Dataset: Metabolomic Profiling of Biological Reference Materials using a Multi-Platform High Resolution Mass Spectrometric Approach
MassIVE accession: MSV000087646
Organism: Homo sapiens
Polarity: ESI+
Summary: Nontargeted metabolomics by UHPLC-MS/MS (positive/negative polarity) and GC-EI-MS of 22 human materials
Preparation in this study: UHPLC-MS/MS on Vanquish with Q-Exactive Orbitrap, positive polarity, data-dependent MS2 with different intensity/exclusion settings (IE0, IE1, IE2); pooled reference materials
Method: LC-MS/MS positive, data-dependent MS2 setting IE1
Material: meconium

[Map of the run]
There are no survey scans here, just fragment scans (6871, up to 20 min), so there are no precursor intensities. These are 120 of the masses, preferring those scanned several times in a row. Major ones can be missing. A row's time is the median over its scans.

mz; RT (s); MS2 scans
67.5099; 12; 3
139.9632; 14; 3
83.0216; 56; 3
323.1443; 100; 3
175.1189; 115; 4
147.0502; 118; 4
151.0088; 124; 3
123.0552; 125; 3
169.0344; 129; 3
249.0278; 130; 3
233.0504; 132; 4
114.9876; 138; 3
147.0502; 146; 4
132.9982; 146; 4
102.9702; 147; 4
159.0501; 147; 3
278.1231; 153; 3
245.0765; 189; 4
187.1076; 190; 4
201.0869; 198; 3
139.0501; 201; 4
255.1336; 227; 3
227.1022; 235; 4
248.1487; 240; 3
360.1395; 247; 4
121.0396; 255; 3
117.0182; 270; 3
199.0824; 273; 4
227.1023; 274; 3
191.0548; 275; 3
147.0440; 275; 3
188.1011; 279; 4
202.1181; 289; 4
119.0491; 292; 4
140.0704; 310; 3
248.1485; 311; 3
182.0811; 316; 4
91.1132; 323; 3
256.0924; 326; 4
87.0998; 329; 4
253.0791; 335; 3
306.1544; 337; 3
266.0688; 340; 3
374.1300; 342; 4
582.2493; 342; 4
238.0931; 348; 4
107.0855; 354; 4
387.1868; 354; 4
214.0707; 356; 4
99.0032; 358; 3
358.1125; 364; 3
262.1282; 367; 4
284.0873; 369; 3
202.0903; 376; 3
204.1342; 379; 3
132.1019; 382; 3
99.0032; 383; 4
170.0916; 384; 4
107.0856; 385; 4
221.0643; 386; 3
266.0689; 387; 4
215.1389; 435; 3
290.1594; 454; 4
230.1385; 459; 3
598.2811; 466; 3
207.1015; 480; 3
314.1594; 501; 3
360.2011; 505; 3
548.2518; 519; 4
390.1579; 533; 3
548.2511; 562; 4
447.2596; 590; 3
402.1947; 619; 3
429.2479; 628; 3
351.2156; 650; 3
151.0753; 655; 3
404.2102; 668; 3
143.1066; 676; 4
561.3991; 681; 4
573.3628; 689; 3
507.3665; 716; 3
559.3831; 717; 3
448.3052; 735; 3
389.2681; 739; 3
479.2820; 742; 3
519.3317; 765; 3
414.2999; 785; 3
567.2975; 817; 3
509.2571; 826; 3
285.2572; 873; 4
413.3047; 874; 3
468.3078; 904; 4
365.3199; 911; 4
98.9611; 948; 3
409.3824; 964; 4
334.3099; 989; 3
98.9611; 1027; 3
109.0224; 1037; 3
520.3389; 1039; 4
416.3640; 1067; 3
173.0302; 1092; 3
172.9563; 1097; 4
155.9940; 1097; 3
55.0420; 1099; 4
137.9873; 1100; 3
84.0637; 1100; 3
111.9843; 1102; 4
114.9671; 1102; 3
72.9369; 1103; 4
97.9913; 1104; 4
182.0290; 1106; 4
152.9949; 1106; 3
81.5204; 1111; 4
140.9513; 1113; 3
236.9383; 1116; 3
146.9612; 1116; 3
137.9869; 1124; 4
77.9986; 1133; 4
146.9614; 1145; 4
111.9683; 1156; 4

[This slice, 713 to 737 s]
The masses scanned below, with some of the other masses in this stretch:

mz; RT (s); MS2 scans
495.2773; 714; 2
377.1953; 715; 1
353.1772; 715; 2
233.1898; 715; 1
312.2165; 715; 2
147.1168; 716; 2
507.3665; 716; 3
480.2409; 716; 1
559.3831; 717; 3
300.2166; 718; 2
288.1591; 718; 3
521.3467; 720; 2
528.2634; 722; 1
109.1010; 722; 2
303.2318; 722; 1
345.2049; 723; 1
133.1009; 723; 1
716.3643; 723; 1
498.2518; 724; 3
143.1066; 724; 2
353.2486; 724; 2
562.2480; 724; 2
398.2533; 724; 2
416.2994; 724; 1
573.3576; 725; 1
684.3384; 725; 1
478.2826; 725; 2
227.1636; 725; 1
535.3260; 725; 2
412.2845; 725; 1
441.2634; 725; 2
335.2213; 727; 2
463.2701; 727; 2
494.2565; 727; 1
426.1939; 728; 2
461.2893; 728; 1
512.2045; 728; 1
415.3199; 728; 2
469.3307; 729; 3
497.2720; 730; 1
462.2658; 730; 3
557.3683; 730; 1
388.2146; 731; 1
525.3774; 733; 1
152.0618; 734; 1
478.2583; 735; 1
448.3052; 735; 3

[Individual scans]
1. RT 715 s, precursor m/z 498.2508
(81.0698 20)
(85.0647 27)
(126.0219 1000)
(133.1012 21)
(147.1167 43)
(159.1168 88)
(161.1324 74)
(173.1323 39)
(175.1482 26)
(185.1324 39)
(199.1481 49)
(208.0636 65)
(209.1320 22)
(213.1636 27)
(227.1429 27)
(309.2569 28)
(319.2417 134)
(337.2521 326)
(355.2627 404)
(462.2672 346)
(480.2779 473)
By mass alone: 161.1324 C12H17+, 159.1168 C12H15+. No formula scored well. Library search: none.

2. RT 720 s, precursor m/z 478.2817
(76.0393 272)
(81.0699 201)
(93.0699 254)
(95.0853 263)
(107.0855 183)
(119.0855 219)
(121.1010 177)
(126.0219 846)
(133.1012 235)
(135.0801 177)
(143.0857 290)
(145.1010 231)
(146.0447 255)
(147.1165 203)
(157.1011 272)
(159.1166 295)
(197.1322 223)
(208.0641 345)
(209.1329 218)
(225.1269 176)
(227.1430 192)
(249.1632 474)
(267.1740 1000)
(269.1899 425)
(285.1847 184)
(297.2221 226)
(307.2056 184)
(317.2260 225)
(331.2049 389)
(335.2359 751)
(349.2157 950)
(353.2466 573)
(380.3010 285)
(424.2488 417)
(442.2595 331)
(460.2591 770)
By mass alone: 159.1166 C12H15+, 157.1011 C12H13+, 147.1165 C11H15+, 146.0447 C5H8NO4+, 145.1010 C11H13+, 143.0857 C11H11+, 135.0801 C9H11O+, 133.1012 C10H13+, 121.1010 C9H13+, 119.0855 C9H11+, 107.0855 C8H11+, 95.0853 C7H11+, 93.0699 C7H9+, 81.0699 C6H9+, 76.0393 C2H6NO2+. No formula scored well. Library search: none.

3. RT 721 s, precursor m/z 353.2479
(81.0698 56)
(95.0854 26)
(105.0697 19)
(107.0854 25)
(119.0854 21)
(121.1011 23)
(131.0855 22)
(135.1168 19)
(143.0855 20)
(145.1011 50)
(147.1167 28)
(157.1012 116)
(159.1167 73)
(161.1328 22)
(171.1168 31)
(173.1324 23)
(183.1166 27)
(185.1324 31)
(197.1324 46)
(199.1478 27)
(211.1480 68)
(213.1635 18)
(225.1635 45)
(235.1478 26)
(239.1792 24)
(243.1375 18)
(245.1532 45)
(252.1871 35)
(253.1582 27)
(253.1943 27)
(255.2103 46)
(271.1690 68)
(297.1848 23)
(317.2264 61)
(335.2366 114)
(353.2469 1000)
Composition C24H33O2+; not identified further. (p = 0.98). Class: Steroids and steroid derivatives.
Peaks:
353.2469 precursor
335.2366 C24H31O+ loss of H2O
317.2264 C24H29+ loss of 2 H2O
297.1848 C20H25O2+ loss of C4H8
271.1690 C18H23O2+ loss of C6H10
255.2103 C19H27+ loss of C5H6O2
253.1943 C19H25+ loss of C5H8O2
253.1582 C18H21O+ loss of C6H12O
252.1871 C19H24+•
245.1532 C16H21O2+ loss of C8H12
243.1375 C16H19O2+ loss of C8H14
239.1792 C18H23+ loss of C6H10O2
235.1478 C18H19+ loss of C6H14O2
225.1635 C17H21+ loss of C7H12O2
213.1635 C16H21+ loss of C8H12O2
211.1480 C16H19+ loss of C8H14O2
199.1478 C15H19+ loss of C9H14O2
197.1324 C15H17+ loss of C9H16O2
185.1324 C14H17+ loss of C10H16O2
183.1166 C14H15+ loss of C10H18O2
173.1324 C13H17+ loss of C11H16O2
171.1168 C13H15+ loss of C11H18O2
161.1328 C12H17+ loss of C12H16O2
159.1167 C12H15+ loss of C12H18O2
157.1012 C12H13+ loss of C12H20O2
147.1167 C11H15+
145.1011 C11H13+
143.0855 C11H11+
135.1168 C10H15+
131.0855 C10H11+
121.1011 C9H13+
119.0854 C9H11+
107.0854 C8H11+
105.0697 C8H9+
95.0854 C7H11+
81.0698 C6H9+

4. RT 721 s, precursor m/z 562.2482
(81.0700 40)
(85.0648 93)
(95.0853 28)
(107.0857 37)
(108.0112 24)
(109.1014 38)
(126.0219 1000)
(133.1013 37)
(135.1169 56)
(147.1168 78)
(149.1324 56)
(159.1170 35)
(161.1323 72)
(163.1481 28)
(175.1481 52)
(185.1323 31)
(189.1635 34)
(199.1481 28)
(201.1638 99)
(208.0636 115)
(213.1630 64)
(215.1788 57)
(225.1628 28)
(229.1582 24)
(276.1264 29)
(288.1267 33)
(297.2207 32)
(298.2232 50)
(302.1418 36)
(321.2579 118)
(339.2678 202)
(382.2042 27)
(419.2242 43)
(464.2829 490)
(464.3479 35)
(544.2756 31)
By mass alone: 161.1323 C12H17+, 149.1324 C11H17+, 147.1168 C11H15+, 135.1169 C10H15+, 85.0648 C5H9O+. Ranked ion formulas (unconfirmed): C26H44NO8S2+, score 0.19. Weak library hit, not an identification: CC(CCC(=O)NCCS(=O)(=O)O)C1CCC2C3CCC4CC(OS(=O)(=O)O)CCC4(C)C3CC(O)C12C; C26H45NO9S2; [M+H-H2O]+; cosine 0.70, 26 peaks.

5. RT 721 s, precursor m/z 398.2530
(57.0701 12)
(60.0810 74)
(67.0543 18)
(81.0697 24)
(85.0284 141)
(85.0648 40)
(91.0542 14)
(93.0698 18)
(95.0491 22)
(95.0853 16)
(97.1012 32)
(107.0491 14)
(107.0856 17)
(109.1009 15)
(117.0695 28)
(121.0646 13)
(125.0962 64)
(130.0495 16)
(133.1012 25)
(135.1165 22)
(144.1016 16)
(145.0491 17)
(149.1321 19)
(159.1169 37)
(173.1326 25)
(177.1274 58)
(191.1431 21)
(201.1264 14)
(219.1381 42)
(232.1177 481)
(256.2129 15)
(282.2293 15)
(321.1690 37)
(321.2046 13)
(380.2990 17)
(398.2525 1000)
C21H36NO6+; most likely C21H35NO6 as [M+H]+. No structure assigned. (p = 0.91). Class: Fatty Acyls.
Peaks:
398.2525 precursor
321.1690 C18H25O5+
232.1177 C10H18NO5+ loss of C11H18O
219.1381 C14H19O2+ loss of C7H17NO4
191.1431 C13H19O+
177.1274 C12H17O+
173.1326 C13H17+
159.1169 C12H15+
149.1321 C11H17+
135.1165 C10H15+
133.1012 C10H13+
125.0962 C8H13O+
117.0695 C9H9+
97.1012 C7H13+
95.0491 C6H7O+
85.0648 C5H9O+
85.0284 C4H5O2+
81.0697 C6H9+
60.0810 C3H10N+

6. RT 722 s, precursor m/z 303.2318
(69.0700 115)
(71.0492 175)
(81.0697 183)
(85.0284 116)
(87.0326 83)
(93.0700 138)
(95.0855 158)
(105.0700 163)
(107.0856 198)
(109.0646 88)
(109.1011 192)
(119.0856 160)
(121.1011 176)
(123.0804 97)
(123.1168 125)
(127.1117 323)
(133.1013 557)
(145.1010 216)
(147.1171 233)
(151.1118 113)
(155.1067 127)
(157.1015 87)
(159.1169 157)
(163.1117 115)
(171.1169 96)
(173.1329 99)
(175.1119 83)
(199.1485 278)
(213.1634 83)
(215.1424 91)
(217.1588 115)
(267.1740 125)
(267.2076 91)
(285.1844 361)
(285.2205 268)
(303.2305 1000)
Composition C20H31O2+; not identified further. (p = 1.00).
Peaks:
303.2305 precursor
285.2205 C20H29O+ loss of H2O
217.1588 C15H21O+ loss of C5H10O
215.1424 C15H19O+ loss of C5H12O
213.1634 C16H21+ loss of C4H10O2
199.1485 C15H19+ loss of C5H12O2
175.1119 C12H15O+ loss of C8H16O
173.1329 C13H17+ loss of C7H14O2
171.1169 C13H15+ loss of C7H16O2
163.1117 C11H15O+ loss of C9H16O
159.1169 C12H15+ loss of C8H16O2
157.1015 C12H13+ loss of C8H18O2
155.1067 C9H15O2+ loss of C11H16
151.1118 C10H15O+ loss of C10H16O
147.1171 C11H15+ loss of C9H16O2
145.1010 C11H13+ loss of C9H18O2
133.1013 C10H13+ loss of C10H18O2
127.1117 C8H15O+ loss of C12H16O
123.1168 C9H15+ loss of C11H16O2
123.0804 C8H11O+ loss of C12H20O
121.1011 C9H13+ loss of C11H18O2
119.0856 C9H11+ loss of C11H20O2
109.1011 C8H13+ loss of C12H18O2
109.0646 C7H9O+ loss of C13H22O
107.0856 C8H11+ loss of C12H20O2
105.0700 C8H9+ loss of C12H22O2
95.0855 C7H11+
93.0700 C7H9+
85.0284 C4H5O2+
81.0697 C6H9+
71.0492 C4H7O+
69.0700 C5H9+

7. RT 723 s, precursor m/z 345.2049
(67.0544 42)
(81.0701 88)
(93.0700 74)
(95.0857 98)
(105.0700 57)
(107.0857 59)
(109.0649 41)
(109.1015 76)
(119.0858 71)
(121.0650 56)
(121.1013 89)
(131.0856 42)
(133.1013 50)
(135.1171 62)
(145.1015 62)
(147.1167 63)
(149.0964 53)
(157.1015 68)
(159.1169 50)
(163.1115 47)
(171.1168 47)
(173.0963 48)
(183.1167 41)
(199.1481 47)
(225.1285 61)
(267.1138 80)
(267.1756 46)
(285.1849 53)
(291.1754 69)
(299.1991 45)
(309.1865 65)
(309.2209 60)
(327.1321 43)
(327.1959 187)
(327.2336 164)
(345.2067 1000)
Tentative composition C21H29O4+. (p = 0.81).
Peaks:
345.2067 precursor
327.1959 C21H27O3+ loss of H2O
291.1754 C21H23O+ loss of 3 H2O
285.1849 C19H25O2+ loss of C2H4O2
199.1481 C15H19+ loss of C6H10O4
183.1167 C14H15+ loss of C7H14O4
173.0963 C12H13O+ loss of C9H16O3
171.1168 C13H15+ loss of C8H14O4
163.1115 C11H15O+ loss of C10H14O3
159.1169 C12H15+ loss of C9H14O4
157.1015 C12H13+ loss of C9H16O4
149.0964 C10H13O+ loss of C11H16O3
147.1167 C11H15+ loss of C10H14O4
145.1015 C11H13+
135.1171 C10H15+
133.1013 C10H13+
131.0856 C10H11+
121.1013 C9H13+
121.0650 C8H9O+
119.0858 C9H11+
109.1015 C8H13+
109.0649 C7H9O+
107.0857 C8H11+
105.0700 C8H9+
95.0857 C7H11+
93.0700 C7H9+
81.0701 C6H9+
67.0544 C5H7+

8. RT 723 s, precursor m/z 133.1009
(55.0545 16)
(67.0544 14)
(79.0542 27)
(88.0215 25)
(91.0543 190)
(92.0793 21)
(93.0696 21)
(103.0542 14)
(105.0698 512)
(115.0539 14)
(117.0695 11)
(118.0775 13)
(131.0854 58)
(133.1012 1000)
Composition C10H13+; not identified further. (p = 1.00). Class: Benzene and substituted derivatives.
Peaks:
133.1012 precursor
105.0698 C8H9+ loss of C2H4
93.0696 C7H9+ loss of C3H4
91.0543 C7H7+ loss of C3H6
79.0542 C6H7+ loss of C4H6

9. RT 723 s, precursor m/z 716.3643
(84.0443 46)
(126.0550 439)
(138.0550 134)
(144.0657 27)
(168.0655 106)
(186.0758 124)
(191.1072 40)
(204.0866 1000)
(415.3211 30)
Tentative composition C38H54NO12+. (p = 0.79).
Peaks:
204.0866 C8H14NO5+
186.0758 C8H12NO4+
168.0655 C8H10NO3+
138.0550 C7H8NO2+
126.0550 C6H8NO2+
84.0443 C4H6NO+

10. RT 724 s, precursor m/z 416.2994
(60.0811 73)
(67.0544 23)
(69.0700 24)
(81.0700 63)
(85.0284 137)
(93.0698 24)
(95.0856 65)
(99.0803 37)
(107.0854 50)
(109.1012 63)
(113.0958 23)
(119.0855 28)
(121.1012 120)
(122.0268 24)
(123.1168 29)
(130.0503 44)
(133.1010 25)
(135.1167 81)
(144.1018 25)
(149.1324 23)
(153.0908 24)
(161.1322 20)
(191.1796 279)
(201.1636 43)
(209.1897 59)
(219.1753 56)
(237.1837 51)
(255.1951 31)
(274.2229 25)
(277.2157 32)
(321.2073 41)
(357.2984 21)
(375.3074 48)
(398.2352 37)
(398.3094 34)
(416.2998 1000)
acylcarnitine; CAR 15:1;O2; C22H41NO6; [M+H]+.
Peaks:
416.2998 precursor
255.1951 C15H27O3+ loss of C7H15NO3
209.1897 C14H25O+
201.1636 C15H21+
191.1796 C14H23+
161.1322 C12H17+
153.0908 C9H13O2+
149.1324 C11H17+
144.1018 C7H14NO2+
135.1167 C10H15+
133.1010 C10H13+
130.0503 C5H8NO3+
123.1168 C9H15+
121.1012 C9H13+
119.0855 C9H11+
113.0958 C7H13O+
109.1012 C8H13+
107.0854 C8H11+
99.0803 C6H11O+
95.0856 C7H11+
93.0698 C7H9+
85.0284 C4H5O2+
81.0700 C6H9+
69.0700 C5H9+
67.0544 C5H7+
60.0811 C3H10N+

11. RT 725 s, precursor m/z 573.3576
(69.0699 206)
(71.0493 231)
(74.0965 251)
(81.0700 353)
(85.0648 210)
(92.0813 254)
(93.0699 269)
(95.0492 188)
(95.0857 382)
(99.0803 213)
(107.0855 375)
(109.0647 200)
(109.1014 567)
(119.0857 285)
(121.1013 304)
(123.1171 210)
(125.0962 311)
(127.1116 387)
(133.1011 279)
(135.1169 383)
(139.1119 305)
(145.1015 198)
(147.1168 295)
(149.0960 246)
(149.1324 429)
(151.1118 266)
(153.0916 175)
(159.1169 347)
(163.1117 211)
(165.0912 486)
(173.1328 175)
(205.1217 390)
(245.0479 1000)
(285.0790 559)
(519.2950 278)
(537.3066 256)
By mass alone: 173.1328 C13H17+, 165.0912 C10H13O2+, 163.1117 C11H15O+, 159.1169 C12H15+, 151.1118 C10H15O+, 149.1324 C11H17+, 149.0960 C10H13O+, 147.1168 C11H15+, 145.1015 C11H13+, 139.1119 C9H15O+, 135.1169 C10H15+, 133.1011 C10H13+, 127.1116 C8H15O+, 125.0962 C8H13O+, 123.1171 C9H15+, 121.1013 C9H13+, 119.0857 C9H11+, 109.1014 C8H13+, 109.0647 C7H9O+, 107.0855 C8H11+, 99.0803 C6H11O+, 95.0857 C7H11+, 95.0492 C6H7O+, 93.0699 C7H9+, 85.0648 C5H9O+, 81.0700 C6H9+, 74.0965 C4H12N+, 71.0493 C4H7O+, 69.0699 C5H9+. No formula scored well. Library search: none.

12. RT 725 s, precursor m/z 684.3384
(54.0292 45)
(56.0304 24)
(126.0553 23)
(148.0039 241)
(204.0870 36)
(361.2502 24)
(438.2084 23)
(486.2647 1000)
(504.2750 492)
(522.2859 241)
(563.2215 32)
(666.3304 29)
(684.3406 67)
C32H55NNaO11S+; most likely C32H55NO11S as [M+Na]+. No structure assigned. (p = 0.96). Class: Steroids and steroid derivatives.
Peaks:
684.3406 precursor
522.2859 C26H45NNaO6S+ loss of C6H10O5
504.2750 C26H43NNaO5S+ loss of C6H12O6
486.2647 C26H41NNaO4S+ loss of C6H14O7
Chance of each structure for C32H55NO11S [M+Na]+:
CC(CCC(=O)NCCS(=O)(=O)O)C1CCC2C3CCC4CC(OC5OC(CO)C(O)C(O)C5O)CCC4(C)C3CC(O)C12C (in silico), p=0.13
CC(CCC(=O)NCCS(=O)(=O)O)C1CCC2C3C(O)CC4CC(OC5OC(CO)C(O)C(O)C5O)CCC4(C)C3CCC12C (in silico), p=0.04
something else, p=0.83

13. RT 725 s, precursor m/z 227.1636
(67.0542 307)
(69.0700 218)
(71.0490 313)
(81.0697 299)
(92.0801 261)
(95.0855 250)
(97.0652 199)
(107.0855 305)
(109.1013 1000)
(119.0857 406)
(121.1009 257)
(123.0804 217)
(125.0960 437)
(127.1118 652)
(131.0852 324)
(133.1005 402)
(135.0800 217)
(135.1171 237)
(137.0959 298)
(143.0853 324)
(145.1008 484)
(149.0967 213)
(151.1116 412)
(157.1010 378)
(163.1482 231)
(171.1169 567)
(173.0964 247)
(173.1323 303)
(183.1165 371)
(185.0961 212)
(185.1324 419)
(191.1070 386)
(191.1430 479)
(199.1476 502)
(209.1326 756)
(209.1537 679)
C13H23O3+; most likely C13H22O3 as [M+H]+. No structure assigned. (p = 0.84).
Peaks:
209.1537 C13H21O2+ loss of H2O
191.1430 C13H19O+ loss of 2 H2O
173.1323 C13H17+ loss of 3 H2O
163.1482 C12H19+ loss of CH2O2 + H2O
157.1010 C12H13+
151.1116 C10H15O+ loss of C3H8O2
149.0967 C10H13O+
145.1008 C11H13+
143.0853 C11H11+
137.0959 C9H13O+ loss of C4H10O2
135.1171 C10H15+ loss of C3H8O3
133.1005 C10H13+
131.0852 C10H11+
127.1118 C8H15O+ loss of C5H8O2
125.0960 C8H13O+ loss of C5H10O2
123.0804 C8H11O+ loss of C5H12O2
121.1009 C9H13+ loss of C4H10O3
119.0857 C9H11+
109.1013 C8H13+ loss of C5H10O3
107.0855 C8H11+ loss of C5H12O3
97.0652 C6H9O+ loss of C7H14O2
95.0855 C7H11+ loss of C6H12O3
81.0697 C6H9+ loss of C7H14O3
71.0490 C4H7O+ loss of C9H16O2
69.0700 C5H9+ loss of C8H14O3
67.0542 C5H7+ loss of C8H16O3

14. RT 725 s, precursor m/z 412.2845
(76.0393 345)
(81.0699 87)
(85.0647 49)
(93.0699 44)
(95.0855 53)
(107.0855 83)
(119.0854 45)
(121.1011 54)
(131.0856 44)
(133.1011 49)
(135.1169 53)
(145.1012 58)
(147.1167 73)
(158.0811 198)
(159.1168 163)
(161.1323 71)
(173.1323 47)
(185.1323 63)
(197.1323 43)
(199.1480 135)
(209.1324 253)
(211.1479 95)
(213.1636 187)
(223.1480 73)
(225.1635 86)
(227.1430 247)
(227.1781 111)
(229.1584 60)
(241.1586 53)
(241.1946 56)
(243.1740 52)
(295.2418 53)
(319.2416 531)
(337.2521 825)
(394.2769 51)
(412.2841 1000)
Composition C26H38NO3+; not identified further. (p = 0.99). Class: Steroids and steroid derivatives.
Peaks:
412.2841 precursor
337.2521 C24H33O+ loss of C2H5NO2
319.2416 C24H31+ loss of C2H7NO3
295.2418 C22H31+ loss of C4H7NO3
243.1740 C17H23O+ loss of C9H15NO2
241.1946 C18H25+ loss of C8H13NO3
241.1586 C17H21O+ loss of C9H17NO2
229.1584 C16H21O+ loss of C10H17NO2
227.1430 C16H19O+ loss of C10H19NO2
225.1635 C17H21+ loss of C9H17NO3
223.1480 C17H19+ loss of C9H19NO3
213.1636 C16H21+ loss of C10H17NO3
211.1479 C16H19+
209.1324 C16H17+
199.1480 C15H19+
197.1323 C15H17+
185.1323 C14H17+
173.1323 C13H17+
161.1323 C12H17+
159.1168 C12H15+
158.0811 C7H12NO3+
147.1167 C11H15+
145.1012 C11H13+
135.1169 C10H15+
133.1011 C10H13+
131.0856 C10H11+
121.1011 C9H13+
119.0854 C9H11+
107.0855 C8H11+
95.0855 C7H11+
93.0699 C7H9+
85.0647 C5H9O+
81.0699 C6H9+
76.0393 C2H6NO2+

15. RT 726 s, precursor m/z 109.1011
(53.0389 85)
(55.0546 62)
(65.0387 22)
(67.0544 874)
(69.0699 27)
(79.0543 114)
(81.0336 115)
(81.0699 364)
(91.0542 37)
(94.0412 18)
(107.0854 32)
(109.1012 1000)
Composition C8H13+; not identified further. (p = 1.00).
Peaks:
109.1012 precursor
81.0699 C6H9+ loss of C2H4
79.0543 C6H7+ loss of C2H6
67.0544 C5H7+ loss of C3H6
55.0546 C4H7+ loss of C4H6
53.0389 C4H5+ loss of C4H8

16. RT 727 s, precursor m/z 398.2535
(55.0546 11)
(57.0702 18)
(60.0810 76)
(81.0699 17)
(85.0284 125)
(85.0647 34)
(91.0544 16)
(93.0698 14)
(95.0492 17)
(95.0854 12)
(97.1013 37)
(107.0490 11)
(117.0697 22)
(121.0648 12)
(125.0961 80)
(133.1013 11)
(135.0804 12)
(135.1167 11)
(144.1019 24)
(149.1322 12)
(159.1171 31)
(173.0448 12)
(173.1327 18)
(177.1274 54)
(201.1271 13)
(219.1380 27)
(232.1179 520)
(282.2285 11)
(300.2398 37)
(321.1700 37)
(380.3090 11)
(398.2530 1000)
C21H36NO6+; most likely C21H35NO6 as [M+H]+. No structure assigned. (p = 0.92). Class: Fatty Acyls.
Peaks:
398.2530 precursor
321.1700 C18H25O5+
232.1179 C10H18NO5+ loss of C11H18O
219.1380 C14H19O2+ loss of C7H17NO4
177.1274 C12H17O+
159.1171 C12H15+
144.1019 C7H14NO2+
125.0961 C8H13O+
117.0697 C9H9+
97.1013 C7H13+
85.0647 C5H9O+
85.0284 C4H5O2+
60.0810 C3H10N+

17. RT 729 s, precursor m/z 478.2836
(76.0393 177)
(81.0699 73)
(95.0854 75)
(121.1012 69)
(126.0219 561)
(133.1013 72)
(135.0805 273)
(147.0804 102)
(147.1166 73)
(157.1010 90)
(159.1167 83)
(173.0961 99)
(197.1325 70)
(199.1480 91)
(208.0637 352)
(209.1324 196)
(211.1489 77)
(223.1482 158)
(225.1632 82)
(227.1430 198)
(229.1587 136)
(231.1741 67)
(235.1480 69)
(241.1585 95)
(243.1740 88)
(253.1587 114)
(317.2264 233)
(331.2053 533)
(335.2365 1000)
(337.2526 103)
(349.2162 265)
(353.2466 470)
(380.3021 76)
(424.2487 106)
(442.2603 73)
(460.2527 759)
By mass alone: 159.1167 C12H15+, 157.1010 C12H13+, 147.1166 C11H15+, 135.0805 C9H11O+, 133.1013 C10H13+, 121.1012 C9H13+, 95.0854 C7H11+, 81.0699 C6H9+, 76.0393 C2H6NO2+. No formula scored well. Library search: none.

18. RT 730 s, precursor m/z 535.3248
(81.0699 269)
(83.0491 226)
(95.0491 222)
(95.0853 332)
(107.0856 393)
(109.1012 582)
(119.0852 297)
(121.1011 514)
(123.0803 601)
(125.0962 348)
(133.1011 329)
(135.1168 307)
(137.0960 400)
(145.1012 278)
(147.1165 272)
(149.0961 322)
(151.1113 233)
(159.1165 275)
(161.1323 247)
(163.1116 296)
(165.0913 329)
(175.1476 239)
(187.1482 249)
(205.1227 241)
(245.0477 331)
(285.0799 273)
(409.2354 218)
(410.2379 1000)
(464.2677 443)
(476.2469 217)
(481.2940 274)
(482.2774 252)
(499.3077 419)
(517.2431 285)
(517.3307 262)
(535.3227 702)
Mass differences fit 3 H2O to 481.2940. By mass alone: 165.0913 C10H13O2+, 163.1116 C11H15O+, 161.1323 C12H17+, 159.1165 C12H15+, 151.1113 C10H15O+, 149.0961 C10H13O+, 147.1165 C11H15+, 145.1012 C11H13+, 137.0960 C9H13O+, 135.1168 C10H15+, 133.1011 C10H13+, 125.0962 C8H13O+, 123.0803 C8H11O+, 121.1011 C9H13+, 119.0852 C9H11+, 109.1012 C8H13+, 107.0856 C8H11+, 95.0853 C7H11+, 95.0491 C6H7O+, 83.0491 C5H7O+, 81.0699 C6H9+. No formula scored well. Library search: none.

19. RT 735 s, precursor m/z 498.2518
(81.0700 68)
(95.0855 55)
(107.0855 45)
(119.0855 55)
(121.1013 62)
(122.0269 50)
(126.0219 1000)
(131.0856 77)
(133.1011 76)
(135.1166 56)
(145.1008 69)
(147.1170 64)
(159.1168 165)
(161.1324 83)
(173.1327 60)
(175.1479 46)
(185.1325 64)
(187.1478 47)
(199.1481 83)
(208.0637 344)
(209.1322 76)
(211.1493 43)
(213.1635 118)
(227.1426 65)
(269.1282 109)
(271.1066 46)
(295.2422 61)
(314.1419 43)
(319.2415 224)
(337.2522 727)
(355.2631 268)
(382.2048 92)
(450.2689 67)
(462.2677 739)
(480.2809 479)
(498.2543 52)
By mass alone: 173.1327 C13H17+, 161.1324 C12H17+, 159.1168 C12H15+, 147.1170 C11H15+, 145.1008 C11H13+, 135.1166 C10H15+, 133.1011 C10H13+, 131.0856 C10H11+, 121.1013 C9H13+, 119.0855 C9H11+, 95.0855 C7H11+, 81.0700 C6H9+. No formula scored well. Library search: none.

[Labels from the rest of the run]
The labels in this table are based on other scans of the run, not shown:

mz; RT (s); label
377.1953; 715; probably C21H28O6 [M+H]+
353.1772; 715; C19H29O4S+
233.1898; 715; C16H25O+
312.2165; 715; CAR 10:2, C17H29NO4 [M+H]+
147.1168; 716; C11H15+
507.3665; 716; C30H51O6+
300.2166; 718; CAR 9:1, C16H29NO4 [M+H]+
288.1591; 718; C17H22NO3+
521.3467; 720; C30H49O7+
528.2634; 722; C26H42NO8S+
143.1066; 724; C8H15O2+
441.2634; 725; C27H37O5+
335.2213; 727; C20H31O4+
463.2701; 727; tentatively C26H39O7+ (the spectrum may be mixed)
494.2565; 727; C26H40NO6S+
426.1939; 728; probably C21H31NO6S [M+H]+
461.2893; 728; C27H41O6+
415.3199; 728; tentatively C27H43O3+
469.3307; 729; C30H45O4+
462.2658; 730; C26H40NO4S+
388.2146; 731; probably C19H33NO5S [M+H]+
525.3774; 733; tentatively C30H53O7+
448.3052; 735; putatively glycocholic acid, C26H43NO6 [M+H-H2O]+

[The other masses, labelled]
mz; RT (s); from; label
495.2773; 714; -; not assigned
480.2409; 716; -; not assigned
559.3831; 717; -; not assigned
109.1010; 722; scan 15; C8H13+
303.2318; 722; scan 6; C20H31O2+
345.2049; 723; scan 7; tentatively C21H29O4+
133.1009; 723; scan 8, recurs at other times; C10H13+ (perhaps background, or a peak's tail)
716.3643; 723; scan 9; tentatively C38H54NO12+
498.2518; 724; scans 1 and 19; not assigned
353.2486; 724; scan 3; C24H33O2+
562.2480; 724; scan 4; not assigned
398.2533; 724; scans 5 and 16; probably C21H35NO6 [M+H]+
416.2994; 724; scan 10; CAR 15:1;O2, C22H41NO6 [M+H]+
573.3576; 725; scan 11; not assigned
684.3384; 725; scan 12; probably C32H55NO11S [M+Na]+
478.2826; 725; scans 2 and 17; not assigned
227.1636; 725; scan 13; probably C13H22O3 [M+H]+
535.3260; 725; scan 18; not assigned
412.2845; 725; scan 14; C26H38NO3+
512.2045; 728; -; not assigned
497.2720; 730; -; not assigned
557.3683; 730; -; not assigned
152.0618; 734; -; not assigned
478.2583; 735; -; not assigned